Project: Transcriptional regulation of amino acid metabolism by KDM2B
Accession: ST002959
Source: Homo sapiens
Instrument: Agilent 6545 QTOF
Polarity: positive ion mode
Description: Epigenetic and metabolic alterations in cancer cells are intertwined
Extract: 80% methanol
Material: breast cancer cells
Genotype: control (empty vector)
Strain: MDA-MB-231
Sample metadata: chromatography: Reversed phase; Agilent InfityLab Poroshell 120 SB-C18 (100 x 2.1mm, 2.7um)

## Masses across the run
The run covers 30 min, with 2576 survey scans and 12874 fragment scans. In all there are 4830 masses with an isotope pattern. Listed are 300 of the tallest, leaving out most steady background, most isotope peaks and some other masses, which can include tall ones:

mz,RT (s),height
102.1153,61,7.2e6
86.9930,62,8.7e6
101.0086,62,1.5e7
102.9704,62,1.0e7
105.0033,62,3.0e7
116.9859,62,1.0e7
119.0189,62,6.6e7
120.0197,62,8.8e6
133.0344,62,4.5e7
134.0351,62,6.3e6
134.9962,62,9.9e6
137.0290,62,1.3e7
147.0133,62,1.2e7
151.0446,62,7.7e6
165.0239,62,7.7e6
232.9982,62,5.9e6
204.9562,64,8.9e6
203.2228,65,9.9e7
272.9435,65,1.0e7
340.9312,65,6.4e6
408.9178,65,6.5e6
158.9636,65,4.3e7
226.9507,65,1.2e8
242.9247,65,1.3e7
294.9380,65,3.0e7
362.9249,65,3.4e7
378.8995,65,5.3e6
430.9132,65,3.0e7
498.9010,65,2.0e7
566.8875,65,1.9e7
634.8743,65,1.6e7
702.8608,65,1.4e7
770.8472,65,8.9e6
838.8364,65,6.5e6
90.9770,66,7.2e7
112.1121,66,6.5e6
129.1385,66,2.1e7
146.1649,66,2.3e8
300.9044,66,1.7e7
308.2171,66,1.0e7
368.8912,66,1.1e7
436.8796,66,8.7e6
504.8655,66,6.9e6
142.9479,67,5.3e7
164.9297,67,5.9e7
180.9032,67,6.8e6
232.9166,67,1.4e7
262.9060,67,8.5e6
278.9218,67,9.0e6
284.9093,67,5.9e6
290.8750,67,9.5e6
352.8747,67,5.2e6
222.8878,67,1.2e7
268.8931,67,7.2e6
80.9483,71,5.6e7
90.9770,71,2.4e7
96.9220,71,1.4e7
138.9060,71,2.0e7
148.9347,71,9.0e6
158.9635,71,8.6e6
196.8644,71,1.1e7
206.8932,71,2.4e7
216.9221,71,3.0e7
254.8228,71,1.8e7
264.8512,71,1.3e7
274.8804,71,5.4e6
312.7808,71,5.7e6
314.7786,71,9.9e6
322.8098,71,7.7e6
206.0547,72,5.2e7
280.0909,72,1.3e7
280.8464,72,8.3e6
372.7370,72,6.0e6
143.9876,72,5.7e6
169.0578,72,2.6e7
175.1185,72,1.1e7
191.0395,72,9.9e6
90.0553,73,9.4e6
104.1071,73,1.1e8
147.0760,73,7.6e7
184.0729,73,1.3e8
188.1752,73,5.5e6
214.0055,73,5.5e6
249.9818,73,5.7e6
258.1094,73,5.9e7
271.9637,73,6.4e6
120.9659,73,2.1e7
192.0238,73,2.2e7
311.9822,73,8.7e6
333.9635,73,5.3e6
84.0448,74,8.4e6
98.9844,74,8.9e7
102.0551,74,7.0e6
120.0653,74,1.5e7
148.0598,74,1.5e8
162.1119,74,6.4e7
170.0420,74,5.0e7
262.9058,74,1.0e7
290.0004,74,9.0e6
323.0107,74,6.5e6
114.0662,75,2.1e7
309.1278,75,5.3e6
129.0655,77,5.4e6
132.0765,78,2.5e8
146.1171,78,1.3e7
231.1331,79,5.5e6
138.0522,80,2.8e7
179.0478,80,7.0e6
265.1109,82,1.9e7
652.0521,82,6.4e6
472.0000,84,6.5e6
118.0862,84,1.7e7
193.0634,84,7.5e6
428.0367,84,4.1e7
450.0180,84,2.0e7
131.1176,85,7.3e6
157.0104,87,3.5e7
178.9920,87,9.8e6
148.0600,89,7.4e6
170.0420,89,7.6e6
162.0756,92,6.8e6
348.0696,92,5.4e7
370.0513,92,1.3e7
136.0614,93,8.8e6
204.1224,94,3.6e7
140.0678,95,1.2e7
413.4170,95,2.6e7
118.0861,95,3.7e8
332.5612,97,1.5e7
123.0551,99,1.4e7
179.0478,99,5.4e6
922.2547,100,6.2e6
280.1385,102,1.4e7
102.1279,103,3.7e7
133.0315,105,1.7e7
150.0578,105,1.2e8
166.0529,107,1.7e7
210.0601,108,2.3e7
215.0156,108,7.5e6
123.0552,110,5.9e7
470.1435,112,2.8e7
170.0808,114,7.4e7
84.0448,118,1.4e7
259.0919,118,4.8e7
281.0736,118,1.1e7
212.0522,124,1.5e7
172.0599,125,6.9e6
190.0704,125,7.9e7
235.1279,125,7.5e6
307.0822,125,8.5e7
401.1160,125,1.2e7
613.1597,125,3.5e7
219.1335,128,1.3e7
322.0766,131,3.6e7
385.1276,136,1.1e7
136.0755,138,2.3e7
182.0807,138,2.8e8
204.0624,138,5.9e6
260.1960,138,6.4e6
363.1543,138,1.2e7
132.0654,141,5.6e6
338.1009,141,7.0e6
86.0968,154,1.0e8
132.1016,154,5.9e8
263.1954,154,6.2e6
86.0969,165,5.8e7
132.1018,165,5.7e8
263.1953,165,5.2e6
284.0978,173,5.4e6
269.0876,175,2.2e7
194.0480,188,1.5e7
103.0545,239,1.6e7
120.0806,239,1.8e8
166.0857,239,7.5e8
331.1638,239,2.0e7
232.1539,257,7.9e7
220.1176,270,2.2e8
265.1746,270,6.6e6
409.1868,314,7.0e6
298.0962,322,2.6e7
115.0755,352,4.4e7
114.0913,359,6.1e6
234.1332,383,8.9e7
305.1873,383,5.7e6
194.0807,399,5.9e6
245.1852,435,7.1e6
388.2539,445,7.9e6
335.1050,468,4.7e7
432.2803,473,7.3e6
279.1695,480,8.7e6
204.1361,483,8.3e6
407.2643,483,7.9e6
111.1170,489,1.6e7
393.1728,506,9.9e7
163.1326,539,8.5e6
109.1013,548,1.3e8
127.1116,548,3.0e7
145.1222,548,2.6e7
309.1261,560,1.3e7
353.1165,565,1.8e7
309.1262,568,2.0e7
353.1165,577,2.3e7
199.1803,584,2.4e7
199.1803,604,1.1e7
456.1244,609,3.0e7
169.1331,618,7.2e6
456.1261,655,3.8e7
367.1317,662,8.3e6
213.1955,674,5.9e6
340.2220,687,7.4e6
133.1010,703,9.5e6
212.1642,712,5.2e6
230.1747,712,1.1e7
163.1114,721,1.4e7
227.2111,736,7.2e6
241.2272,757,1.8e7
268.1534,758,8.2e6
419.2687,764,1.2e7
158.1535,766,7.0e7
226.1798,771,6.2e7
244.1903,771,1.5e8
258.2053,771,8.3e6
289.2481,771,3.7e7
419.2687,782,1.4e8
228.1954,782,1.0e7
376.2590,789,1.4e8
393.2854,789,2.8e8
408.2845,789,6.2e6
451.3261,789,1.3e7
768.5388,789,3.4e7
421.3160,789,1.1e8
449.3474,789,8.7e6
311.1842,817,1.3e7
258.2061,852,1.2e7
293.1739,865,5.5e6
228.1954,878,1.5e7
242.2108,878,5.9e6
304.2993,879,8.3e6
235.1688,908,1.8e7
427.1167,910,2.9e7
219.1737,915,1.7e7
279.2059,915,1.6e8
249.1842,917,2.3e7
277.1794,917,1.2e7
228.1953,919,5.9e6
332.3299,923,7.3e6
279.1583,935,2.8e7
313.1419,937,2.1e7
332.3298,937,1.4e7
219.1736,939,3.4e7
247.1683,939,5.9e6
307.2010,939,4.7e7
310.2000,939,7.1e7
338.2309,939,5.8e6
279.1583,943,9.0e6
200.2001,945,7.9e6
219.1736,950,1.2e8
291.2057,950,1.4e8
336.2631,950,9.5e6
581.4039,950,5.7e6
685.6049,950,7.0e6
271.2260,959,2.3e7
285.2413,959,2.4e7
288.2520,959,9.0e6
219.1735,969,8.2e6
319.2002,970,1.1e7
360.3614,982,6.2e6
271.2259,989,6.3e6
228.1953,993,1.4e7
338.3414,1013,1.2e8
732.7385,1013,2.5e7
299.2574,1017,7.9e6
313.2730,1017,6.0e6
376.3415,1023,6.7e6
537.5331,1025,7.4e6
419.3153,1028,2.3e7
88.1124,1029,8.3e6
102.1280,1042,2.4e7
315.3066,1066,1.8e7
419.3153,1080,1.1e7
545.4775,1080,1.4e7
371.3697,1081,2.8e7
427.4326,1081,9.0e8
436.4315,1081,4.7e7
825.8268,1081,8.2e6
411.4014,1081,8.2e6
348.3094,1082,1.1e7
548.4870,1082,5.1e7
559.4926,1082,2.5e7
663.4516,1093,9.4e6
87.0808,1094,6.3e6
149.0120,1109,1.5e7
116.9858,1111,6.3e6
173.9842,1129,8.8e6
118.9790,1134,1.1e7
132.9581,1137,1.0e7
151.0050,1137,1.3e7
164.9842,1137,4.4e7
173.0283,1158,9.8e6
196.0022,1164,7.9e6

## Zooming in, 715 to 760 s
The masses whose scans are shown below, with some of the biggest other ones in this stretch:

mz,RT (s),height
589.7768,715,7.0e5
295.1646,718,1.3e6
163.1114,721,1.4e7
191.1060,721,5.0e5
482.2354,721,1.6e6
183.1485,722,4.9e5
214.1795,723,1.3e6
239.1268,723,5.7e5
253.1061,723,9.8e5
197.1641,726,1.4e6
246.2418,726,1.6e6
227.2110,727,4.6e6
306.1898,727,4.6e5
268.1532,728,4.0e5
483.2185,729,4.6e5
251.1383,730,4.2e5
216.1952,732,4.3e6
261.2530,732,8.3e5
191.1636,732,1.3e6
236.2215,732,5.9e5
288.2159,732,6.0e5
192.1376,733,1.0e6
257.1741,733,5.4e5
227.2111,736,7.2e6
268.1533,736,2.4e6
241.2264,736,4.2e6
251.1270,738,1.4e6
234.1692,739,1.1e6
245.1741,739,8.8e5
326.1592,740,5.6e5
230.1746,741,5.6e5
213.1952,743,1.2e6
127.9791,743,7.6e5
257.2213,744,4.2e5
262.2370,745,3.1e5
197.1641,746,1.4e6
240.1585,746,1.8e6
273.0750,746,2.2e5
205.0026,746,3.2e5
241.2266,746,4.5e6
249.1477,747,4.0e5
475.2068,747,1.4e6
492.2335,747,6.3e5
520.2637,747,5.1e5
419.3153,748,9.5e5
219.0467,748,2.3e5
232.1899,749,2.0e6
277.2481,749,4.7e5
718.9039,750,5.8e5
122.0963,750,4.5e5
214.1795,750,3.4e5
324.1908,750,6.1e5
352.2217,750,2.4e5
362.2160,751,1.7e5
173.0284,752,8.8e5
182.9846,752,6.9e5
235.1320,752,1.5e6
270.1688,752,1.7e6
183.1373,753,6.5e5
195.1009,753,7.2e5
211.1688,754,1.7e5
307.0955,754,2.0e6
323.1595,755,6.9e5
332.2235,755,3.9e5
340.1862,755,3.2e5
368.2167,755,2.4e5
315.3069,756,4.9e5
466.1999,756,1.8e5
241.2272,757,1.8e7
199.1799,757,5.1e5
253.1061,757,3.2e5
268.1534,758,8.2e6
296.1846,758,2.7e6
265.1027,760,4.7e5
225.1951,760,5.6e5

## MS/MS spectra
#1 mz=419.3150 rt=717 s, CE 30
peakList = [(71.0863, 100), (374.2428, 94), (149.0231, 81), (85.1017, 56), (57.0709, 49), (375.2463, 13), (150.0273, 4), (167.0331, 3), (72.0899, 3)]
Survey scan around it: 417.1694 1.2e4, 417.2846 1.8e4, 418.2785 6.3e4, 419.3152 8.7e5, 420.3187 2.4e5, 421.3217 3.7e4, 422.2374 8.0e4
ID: C26H43O4+; most likely C26H42O4 as [M+H]+. No structure assigned. Likely class: Benzene and substituted derivatives.
Structure candidates for C26H42O4 [M+H]+, most likely first: Diisononyl phthalate, CC(C)CCCCCCOC(=O)c1ccccc1C(=O)OCCCCCCC(C)C 22%; Bis(3,5,5-trimethylhexyl) phthalate, CC(CCOC(=O)c1ccccc1C(=O)OCCC(C)CC(C)(C)C)CC(C)(C)C 9%; Maxacalcitol, C=C1C(=CC=C2CCCC3(C)C2CCC3C(C)OCCC(C)(C)O)CC(O)CC1O 6%; bis(2,4-dimethylheptyl) benzene-1,2-dicarboxylate, CCCC(C)CC(C)COC(=O)c1ccccc1C(=O)OCC(C)CC(C)CCC 5%; bis(4,5-dimethylheptyl) benzene-1,2-dicarboxylate, CCC(C)C(C)CCCOC(=O)c1ccccc1C(=O)OCCCC(C)C(C)CC 4%; not listed 54%
Annotated peaks: 57.0709 C4H9+; 71.0863 C5H11+; 85.1017 C6H13+; 149.0231 C8H5O3+

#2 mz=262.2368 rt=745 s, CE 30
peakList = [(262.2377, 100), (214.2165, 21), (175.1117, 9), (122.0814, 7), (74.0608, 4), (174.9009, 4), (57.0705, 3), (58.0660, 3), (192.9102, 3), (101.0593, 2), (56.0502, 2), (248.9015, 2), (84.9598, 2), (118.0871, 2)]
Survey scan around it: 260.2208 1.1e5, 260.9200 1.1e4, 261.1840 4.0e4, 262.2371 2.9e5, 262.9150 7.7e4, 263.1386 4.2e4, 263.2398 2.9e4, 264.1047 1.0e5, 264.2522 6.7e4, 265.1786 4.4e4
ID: Ion formula C14H32NO3+; adduct and structure open.
Structure candidates for C14H32NO3 [M]+, most likely first: CCCCCCCCCC[N+](O)(CCO)CCO (in silico) 10%; CCCCCCCCCC[N+](CO)(CO)CCO (in silico) 4%; not listed 86%
Annotated peaks: 56.0502 C3H6N+; 57.0705 C4H9+; 58.0660 C3H8N+; 74.0608 C3H8NO+; 101.0593 C5H9O2+; 118.0871 C5H12NO2+; 122.0814 C4H12NO3+; 214.2165 C13H28NO+; 262.2377 precursor

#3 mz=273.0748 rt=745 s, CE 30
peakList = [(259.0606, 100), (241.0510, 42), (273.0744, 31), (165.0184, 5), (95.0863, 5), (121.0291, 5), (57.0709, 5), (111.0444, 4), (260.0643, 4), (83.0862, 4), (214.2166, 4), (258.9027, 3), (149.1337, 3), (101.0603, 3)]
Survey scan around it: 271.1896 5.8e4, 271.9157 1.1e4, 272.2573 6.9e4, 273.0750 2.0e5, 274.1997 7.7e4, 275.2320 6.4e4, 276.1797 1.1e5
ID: C15H13O5+; most likely C15H12O5 as [M+H]+. No structure assigned. Likely class: Benzene and substituted derivatives.
Structure candidates for C15H12O5 [M+H]+, most likely first: methyl 2-hydroxy-5-(2-hydroxybenzoyl)benzoate, COC(=O)c1cc(C(=O)c2ccccc2O)ccc1O 18%; not listed 82%
Annotated peaks: 111.0444 C6H7O2+; 121.0291 C7H5O2+; 165.0184 C8H5O4+; 241.0510 C14H9O4+; 259.0606 C14H11O5+; 273.0744 precursor

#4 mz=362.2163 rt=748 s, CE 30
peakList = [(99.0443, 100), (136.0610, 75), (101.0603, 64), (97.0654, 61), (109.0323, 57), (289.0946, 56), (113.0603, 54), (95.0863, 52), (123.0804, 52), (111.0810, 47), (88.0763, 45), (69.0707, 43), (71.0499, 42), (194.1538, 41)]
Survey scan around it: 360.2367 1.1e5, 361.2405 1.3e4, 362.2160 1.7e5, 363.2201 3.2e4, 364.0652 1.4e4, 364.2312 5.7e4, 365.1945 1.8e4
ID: Tentative composition C17H32NO7+.
Annotated peaks: 69.0707 C5H9+; 71.0499 C4H7O+; 95.0863 C7H11+; 97.0654 C6H9O+; 99.0443 C5H7O2+; 101.0603 C5H9O2+; 111.0810 C7H11O+; 113.0603 C6H9O2+; 123.0804 C8H11O+; 194.1538 C12H20NO+

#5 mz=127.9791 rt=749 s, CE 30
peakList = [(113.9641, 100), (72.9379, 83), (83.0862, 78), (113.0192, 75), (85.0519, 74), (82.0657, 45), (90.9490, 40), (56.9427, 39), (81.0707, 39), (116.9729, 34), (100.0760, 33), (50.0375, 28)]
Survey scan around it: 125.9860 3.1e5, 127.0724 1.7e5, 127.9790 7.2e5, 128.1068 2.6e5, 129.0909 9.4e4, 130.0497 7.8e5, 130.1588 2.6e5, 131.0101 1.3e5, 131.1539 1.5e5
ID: Reads as inorganic or metal-containing ion.

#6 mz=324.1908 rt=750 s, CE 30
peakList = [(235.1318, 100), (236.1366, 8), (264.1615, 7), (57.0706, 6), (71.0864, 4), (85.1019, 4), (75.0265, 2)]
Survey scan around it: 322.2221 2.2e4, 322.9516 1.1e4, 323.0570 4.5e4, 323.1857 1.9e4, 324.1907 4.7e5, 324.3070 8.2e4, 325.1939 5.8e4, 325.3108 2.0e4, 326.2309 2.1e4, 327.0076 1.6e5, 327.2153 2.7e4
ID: Candidate ion formulas, none certain: C16H26N3O4+ 0.56. The first would be C16H25N3O4 as [M+H]+. Under C16H26N3O4+: assigned ions: 85.1019 C6H13+, 71.0864 C5H11+, 57.0706 C4H9+. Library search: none.

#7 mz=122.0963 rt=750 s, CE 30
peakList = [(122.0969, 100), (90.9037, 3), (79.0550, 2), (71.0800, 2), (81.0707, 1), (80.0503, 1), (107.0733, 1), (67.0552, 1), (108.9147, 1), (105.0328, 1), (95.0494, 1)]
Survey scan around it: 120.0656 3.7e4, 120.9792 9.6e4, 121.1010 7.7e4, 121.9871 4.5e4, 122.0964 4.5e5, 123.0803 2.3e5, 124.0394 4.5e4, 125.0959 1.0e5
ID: Ion formula C8H12N+; adduct and structure open.

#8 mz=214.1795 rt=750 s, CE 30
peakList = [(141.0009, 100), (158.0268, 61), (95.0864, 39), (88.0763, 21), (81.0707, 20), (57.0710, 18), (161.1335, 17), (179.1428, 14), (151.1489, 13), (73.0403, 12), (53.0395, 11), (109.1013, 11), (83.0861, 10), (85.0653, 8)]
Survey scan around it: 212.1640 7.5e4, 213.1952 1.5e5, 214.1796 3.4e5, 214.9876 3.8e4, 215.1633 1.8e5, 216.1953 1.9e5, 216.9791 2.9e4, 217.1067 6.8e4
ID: Ion formula C12H24NO2+; adduct and structure open.
Annotated peaks: 53.0395 C4H5+; 57.0710 C4H9+; 81.0707 C6H9+; 83.0861 C6H11+; 85.0653 C5H9O+; 95.0864 C7H11+; 109.1013 C8H13+; 151.1489 C11H19+; 161.1335 C12H17+; 179.1428 C12H19O+

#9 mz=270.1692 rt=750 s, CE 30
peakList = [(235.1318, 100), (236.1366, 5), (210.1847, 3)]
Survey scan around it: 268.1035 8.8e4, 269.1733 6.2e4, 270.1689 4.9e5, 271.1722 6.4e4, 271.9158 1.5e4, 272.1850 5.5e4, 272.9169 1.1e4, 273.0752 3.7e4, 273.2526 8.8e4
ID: C14H24NO4+; most likely C14H20O4 as [M+NH4]+. No structure assigned.

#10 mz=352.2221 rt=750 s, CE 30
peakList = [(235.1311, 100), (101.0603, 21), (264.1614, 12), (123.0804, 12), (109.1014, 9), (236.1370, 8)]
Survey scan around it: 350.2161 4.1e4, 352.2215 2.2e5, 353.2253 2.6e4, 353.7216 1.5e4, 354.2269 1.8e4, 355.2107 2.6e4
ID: Small ions: 123.0804 C8H11O+, 109.1014 C8H13+, 101.0603 C5H9O2+. No confident formula. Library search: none.

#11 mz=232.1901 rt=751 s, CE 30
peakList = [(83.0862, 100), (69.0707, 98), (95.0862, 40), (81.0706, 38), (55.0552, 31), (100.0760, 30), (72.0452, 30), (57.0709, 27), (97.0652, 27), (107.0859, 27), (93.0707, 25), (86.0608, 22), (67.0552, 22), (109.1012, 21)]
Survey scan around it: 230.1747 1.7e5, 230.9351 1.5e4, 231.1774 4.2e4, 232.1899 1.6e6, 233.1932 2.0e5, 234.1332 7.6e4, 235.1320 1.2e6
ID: C12H26NO3+; most likely C12H25NO3 as [M+H]+. No structure assigned.
Annotated peaks: 55.0552 C4H7+; 57.0709 C4H9+; 67.0552 C5H7+; 69.0707 C5H9+; 72.0452 C3H6NO+; 81.0706 C6H9+; 83.0862 C6H11+; 86.0608 C4H8NO+; 93.0707 C7H9+; 95.0862 C7H11+; 97.0652 C6H9O+; 100.0760 C5H10NO+; 107.0859 C8H11+; 109.1012 C8H13+

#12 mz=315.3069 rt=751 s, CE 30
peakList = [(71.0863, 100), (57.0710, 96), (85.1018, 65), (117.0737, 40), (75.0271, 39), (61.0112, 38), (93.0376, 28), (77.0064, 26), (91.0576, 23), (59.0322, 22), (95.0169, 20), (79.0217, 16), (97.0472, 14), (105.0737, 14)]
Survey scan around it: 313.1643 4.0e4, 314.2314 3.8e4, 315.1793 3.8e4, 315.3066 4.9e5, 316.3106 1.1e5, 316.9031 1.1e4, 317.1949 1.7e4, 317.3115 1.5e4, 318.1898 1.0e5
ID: Small ions: 85.1018 C6H13+. No confident formula. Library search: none.

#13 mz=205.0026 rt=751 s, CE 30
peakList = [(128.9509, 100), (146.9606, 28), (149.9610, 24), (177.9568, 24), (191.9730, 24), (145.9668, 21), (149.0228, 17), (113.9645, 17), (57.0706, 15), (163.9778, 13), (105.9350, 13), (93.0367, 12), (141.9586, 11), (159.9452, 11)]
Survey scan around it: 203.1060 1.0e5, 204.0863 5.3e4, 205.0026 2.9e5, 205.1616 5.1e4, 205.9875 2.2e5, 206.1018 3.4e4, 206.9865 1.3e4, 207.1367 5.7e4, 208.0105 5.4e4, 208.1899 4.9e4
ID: Reads as inorganic or metal-containing ion.

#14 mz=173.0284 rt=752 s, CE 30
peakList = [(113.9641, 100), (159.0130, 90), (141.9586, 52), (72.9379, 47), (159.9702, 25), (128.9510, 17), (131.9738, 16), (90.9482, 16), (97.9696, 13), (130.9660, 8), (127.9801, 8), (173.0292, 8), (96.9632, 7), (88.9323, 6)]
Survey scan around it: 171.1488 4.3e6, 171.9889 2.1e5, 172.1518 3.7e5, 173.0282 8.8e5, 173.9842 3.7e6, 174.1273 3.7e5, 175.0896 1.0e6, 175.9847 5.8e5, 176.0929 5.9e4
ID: Reads as inorganic or metal-containing ion.

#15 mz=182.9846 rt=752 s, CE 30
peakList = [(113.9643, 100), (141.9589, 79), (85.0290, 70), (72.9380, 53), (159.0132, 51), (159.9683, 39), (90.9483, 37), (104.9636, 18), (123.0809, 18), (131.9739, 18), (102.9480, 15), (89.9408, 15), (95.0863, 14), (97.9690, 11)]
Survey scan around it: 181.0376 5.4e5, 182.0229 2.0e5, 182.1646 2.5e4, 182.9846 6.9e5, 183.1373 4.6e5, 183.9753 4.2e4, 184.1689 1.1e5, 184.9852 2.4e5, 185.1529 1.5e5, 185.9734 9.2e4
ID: Reads as inorganic or metal-containing ion.

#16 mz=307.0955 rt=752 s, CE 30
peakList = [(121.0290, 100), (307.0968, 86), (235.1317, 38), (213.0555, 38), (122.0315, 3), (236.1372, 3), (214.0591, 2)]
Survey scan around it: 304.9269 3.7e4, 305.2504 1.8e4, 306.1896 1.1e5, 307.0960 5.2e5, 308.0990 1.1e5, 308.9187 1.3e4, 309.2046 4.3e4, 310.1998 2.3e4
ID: C19H15O4+; most likely C19H14O4 as [M+H]+. No structure assigned.
Structure candidates for C19H14O4 [M+H]+, most likely first: O=C(c1ccc(O)cc1)c1ccc(O)cc1-c1ccc(O)cc1 11%; [4-(4-hydroxyphenoxy)phenyl]-(4-hydroxyphenyl)methanone, O=C(c1ccc(O)cc1)c1ccc(Oc2ccc(O)cc2)cc1 4%; O=C(c1ccc(O)cc1)c1ccc(O)c(-c2ccc(O)cc2)c1 3%; not listed 82%
Annotated peaks: 121.0290 C7H5O2+; 213.0555 C13H9O3+; 307.0968 precursor

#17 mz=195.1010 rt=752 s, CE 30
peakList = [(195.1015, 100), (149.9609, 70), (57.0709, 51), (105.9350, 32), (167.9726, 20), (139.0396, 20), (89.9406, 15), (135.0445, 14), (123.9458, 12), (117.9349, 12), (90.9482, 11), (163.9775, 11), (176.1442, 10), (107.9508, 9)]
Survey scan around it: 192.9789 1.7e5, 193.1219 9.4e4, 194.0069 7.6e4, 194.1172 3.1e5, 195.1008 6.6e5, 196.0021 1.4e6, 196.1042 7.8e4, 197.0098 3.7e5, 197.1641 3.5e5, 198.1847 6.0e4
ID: C11H15O3+; most likely C11H14O3 as [M+H]+. No structure assigned.

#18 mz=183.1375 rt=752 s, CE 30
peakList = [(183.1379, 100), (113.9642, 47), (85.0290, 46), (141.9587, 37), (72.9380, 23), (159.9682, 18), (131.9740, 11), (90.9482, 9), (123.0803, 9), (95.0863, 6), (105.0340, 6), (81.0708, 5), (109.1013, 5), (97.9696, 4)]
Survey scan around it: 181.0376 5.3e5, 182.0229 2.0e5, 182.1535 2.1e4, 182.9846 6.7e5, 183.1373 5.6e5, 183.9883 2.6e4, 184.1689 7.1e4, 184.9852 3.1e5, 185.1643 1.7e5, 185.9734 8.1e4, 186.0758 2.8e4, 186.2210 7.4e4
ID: C11H19O2+; most likely C11H18O2 as [M+H]+. No structure assigned. The spectrum may be mixed.

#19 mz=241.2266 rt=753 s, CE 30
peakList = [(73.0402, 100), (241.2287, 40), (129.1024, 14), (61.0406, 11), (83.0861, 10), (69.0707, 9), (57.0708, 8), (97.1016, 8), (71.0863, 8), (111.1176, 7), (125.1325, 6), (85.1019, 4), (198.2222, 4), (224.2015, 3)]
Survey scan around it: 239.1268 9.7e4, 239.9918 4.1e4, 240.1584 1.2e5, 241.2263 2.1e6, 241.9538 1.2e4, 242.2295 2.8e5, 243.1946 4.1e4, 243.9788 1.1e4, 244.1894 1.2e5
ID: C14H29N2O+; most likely C14H28N2O as [M+H]+. No structure assigned.
Structure candidates for C14H28N2O [M+H]+, most likely first: 4-undecylimidazolidin-2-one, CCCCCCCCCCCC1CNC(=O)N1 8%; 5,5-dipentyl-1,3-diazinan-2-one, CCCCCC1(CCCCC)CNC(=O)NC1 7%; 4,5,6-tri(propan-2-yl)-1,3-diazepan-2-one, CC(C)C1CNC(=O)NC(C(C)C)C1C(C)C 4%; CCCCCC1(CCCCC)CCNC(=O)N1 (in silico) 3%; not listed 78%
Annotated peaks: 57.0708 C4H9+; 69.0707 C5H9+; 71.0863 C5H11+; 73.0402 C2H5N2O+; 83.0861 C6H11+; 85.1019 C6H13+; 97.1016 C7H13+; 111.1176 C8H15+; 125.1325 C9H17+; 129.1024 C6H13N2O+; 241.2287 precursor

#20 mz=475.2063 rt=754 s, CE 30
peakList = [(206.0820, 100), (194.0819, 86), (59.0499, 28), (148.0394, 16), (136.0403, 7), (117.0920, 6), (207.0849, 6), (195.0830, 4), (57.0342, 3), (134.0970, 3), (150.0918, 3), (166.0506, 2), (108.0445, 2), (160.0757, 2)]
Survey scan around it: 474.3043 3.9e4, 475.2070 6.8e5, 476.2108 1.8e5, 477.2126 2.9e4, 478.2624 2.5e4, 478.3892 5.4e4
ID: Small ions: 148.0394 C8H6NO2+. Candidate ion formulas, none certain: C24H31N2O8+ 0.45. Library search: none.

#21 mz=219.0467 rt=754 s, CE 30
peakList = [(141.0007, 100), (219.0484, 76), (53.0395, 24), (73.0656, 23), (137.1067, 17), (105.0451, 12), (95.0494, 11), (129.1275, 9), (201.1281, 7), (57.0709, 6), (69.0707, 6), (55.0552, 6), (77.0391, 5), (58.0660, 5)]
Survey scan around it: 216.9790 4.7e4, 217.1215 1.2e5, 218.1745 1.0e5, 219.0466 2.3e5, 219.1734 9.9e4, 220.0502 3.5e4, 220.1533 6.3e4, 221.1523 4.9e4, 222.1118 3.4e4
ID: Likely Diphenylsulfone, O=S(=O)(c1ccccc1)c1ccccc1 (C12H10O2S, [M+H]+). Likely class: Benzene and substituted derivatives.
Structure candidates for C12H10O2S [M+H]+, most likely first: Diphenylsulfone, O=S(=O)(c1ccccc1)c1ccccc1 89%; not listed 11%
Annotated peaks: 53.0395 C4H5+; 55.0552 C4H7+; 77.0391 C6H5+ phenyl; 95.0494 C6H7O+; 141.0007 C6H5O2S+ (piece *S(=O)(=O)c1ccccc1); 219.0484 precursor

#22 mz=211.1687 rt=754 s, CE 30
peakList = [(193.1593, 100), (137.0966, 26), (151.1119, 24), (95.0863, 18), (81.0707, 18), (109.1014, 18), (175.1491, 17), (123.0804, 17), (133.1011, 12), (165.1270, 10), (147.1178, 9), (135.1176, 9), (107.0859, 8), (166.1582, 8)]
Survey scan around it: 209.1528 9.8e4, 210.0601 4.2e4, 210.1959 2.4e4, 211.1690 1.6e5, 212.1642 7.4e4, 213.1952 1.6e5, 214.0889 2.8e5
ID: C13H23O2+; most likely C13H22O2 as [M+H]+. No structure assigned.
Annotated peaks: 81.0707 C6H9+; 95.0863 C7H11+; 107.0859 C8H11+; 109.1014 C8H13+; 123.0804 C8H11O+; 133.1011 C10H13+; 135.1176 C10H15+; 137.0966 C9H13O+; 147.1178 C11H15+; 151.1119 C10H15O+; 165.1270 C11H17O+; 175.1491 C13H19+; 193.1593 C13H21O+

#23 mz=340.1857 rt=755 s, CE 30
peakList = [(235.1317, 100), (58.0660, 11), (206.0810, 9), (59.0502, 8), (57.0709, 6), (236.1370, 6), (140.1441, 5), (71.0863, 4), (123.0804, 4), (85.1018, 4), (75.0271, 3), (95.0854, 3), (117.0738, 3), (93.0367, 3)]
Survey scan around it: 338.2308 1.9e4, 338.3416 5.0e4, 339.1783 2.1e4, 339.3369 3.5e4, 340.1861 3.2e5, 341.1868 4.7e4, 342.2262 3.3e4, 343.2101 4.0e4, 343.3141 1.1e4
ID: Candidate ion formulas, none certain: C16H26N3O5+ 0.52. The first would be C16H25N3O5 as [M+H]+. Under C16H26N3O5+: assigned ions: 206.0810 C11H12NO3+, 140.1441 C9H18N+, 123.0804 C8H11O+, 71.0863 C5H11+, 59.0502 C3H7O+, 58.0660 C3H8N+, 57.0709 C4H9+. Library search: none.

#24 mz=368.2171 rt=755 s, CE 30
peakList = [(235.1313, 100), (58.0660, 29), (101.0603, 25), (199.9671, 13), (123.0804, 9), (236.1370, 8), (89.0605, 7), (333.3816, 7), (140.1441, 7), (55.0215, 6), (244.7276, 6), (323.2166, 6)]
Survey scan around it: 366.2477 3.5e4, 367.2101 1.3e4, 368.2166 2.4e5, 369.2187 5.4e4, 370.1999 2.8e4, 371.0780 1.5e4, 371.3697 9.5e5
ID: Tentative composition C18H30N3O5+. A better scan would help confirm this.

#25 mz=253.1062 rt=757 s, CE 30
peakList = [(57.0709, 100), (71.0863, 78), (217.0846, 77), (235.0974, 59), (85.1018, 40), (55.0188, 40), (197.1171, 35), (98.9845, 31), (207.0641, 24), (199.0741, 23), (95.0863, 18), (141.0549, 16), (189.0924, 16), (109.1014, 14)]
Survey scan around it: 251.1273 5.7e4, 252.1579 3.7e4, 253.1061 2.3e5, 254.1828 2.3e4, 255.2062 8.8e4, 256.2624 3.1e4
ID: C13H17O5+; most likely C13H16O5 as [M+H]+. No structure assigned.
Annotated peaks: 55.0188 C3H3O+; 57.0709 C4H9+; 71.0863 C5H11+; 85.1018 C6H13+; 95.0863 C7H11+; 109.1014 C8H13+; 141.0549 C7H9O3+; 189.0924 C12H13O2+; 197.1171 C11H17O3+; 235.0974 C13H15O4+

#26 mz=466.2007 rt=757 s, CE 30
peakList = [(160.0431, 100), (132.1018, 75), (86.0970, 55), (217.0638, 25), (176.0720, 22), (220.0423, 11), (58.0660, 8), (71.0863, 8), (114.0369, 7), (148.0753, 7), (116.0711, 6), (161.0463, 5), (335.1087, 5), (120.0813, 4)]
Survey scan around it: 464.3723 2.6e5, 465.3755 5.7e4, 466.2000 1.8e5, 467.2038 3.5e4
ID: C22H32N3O6S+; most likely C22H31N3O6S as [M+H]+. No structure assigned. Likely class: Carboxylic acids and derivatives.
Structure candidates for C22H31N3O6S [M+H]+, most likely first: CC(C)CC(NC(=O)C(NC(=O)Cc1ccccc1)C1NC(C(=O)O)C(C)(C)S1)C(=O)O (in silico) 11%; CC1(C)SC(C(NC(=O)Cc2ccccc2)C(=O)NCCCCCC(=O)O)NC1C(=O)O 4%; CCC(C)C(NC(=O)C(NC(=O)Cc1ccccc1)C1NC(C(=O)O)C(C)(C)S1)C(=O)O (in silico) 3%; not listed 82%
Annotated peaks: 58.0660 C3H8N+; 71.0863 C5H11+; 86.0970 C5H12N+; 114.0369 C5H8NS+; 116.0711 C5H10NO2+; 120.0813 C8H10N+; 132.1018 C6H14NO2+; 148.0753 C9H10NO+; 160.0431 C6H10NO2S+; 176.0720 C10H10NO2+

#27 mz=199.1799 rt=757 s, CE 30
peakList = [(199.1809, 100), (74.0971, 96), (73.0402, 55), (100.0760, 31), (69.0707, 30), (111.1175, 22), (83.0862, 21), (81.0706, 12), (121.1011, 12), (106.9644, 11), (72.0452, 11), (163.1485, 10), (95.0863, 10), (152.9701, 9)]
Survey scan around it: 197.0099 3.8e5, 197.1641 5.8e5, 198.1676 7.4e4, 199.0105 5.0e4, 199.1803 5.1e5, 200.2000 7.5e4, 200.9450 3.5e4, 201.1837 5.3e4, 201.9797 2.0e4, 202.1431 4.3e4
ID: C11H23N2O+; most likely C11H22N2O as [M+H]+. No structure assigned.
Structure candidates for C11H22N2O [M+H]+, most likely first: 3-cyclohexyl-1,1-diethylurea, CCN(CC)C(=O)NC1CCCCC1 10%; not listed 90%
Annotated peaks: 69.0707 C5H9+; 72.0452 C3H6NO+; 73.0402 C2H5N2O+; 74.0971 C4H12N+; 81.0706 C6H9+; 83.0862 C6H11+; 95.0863 C7H11+; 100.0760 C5H10NO+; 111.1175 C8H15+; 121.1011 C9H13+; 199.1809 precursor

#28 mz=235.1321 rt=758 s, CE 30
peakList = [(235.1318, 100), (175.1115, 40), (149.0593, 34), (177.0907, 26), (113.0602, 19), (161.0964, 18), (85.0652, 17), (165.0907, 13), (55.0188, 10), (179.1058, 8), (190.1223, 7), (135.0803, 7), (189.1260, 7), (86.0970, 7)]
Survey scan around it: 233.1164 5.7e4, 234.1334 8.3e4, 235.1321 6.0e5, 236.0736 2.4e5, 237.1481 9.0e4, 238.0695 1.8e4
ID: Neutral losses: C2H4O2 to 175.1115. Small ions: 113.0602 C6H9O2+, 86.0970 C5H12N+, 85.0652 C5H9O+. Often a marker: 86.0970 (leucine or isoleucine immonium); isomers are possible. No confident formula. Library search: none.

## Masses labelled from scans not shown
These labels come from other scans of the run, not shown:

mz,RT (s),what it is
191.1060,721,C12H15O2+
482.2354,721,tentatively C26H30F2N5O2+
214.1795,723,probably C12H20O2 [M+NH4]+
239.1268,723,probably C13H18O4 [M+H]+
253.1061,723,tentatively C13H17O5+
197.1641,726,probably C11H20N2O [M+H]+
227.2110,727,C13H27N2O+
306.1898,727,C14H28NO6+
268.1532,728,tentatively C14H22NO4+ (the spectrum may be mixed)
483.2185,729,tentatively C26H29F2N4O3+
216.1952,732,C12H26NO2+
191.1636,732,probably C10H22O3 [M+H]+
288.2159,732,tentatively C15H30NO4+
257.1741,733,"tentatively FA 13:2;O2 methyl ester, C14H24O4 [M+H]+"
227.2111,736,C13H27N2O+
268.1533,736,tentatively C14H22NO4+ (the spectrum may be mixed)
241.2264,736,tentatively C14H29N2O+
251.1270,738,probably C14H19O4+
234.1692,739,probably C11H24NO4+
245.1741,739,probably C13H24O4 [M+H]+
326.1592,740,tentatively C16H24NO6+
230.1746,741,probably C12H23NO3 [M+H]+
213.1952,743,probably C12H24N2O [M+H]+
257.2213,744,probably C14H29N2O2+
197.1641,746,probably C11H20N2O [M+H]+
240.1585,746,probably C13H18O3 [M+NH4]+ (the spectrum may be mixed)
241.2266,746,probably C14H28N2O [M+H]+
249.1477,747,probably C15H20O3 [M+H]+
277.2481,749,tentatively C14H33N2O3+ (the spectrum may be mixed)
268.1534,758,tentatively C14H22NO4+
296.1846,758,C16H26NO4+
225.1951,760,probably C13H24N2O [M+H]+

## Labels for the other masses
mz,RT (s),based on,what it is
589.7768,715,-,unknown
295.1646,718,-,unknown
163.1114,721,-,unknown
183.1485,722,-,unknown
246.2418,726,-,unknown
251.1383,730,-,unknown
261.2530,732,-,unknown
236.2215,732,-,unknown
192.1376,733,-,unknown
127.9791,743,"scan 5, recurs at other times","probably an inorganic or metal-containing ion (perhaps background, or a peak's tail)"
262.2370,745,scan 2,C14H32NO3+
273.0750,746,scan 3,probably C15H12O5 [M+H]+
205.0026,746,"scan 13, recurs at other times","probably an inorganic or metal-containing ion (perhaps background, or a peak's tail)"
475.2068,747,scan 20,unknown
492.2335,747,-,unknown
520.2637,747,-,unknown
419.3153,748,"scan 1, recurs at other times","probably C26H42O4 [M+H]+ (perhaps background, or a peak's tail)"
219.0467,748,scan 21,"likely Diphenylsulfone, C12H10O2S [M+H]+, usually a lab contaminant"
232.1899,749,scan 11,probably C12H25NO3 [M+H]+
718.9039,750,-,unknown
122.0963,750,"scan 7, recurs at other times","probably C8H12N+ (perhaps background, or a peak's tail)"
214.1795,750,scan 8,C12H24NO2+
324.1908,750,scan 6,unknown
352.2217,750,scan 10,unknown
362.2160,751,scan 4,tentatively C17H32NO7+
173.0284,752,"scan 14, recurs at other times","probably an inorganic or metal-containing ion (perhaps background, or a peak's tail)"
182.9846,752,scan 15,probably an inorganic or metal-containing ion
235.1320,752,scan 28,unknown
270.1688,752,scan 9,probably C14H20O4 [M+NH4]+
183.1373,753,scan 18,probably C11H18O2 [M+H]+ (the spectrum may be mixed)
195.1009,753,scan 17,probably C11H14O3 [M+H]+
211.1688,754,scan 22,probably C13H22O2 [M+H]+
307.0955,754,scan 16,probably C19H14O4 [M+H]+
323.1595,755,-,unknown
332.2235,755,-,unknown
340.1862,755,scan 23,unknown
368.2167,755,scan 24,tentatively C18H30N3O5+
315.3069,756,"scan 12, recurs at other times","unknown (perhaps background, or a peak's tail)"
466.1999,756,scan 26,probably C22H31N3O6S [M+H]+
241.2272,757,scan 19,probably C14H28N2O [M+H]+
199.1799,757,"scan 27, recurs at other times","probably C11H22N2O [M+H]+ (perhaps background, or a peak's tail)"
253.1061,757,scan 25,probably C13H16O5 [M+H]+
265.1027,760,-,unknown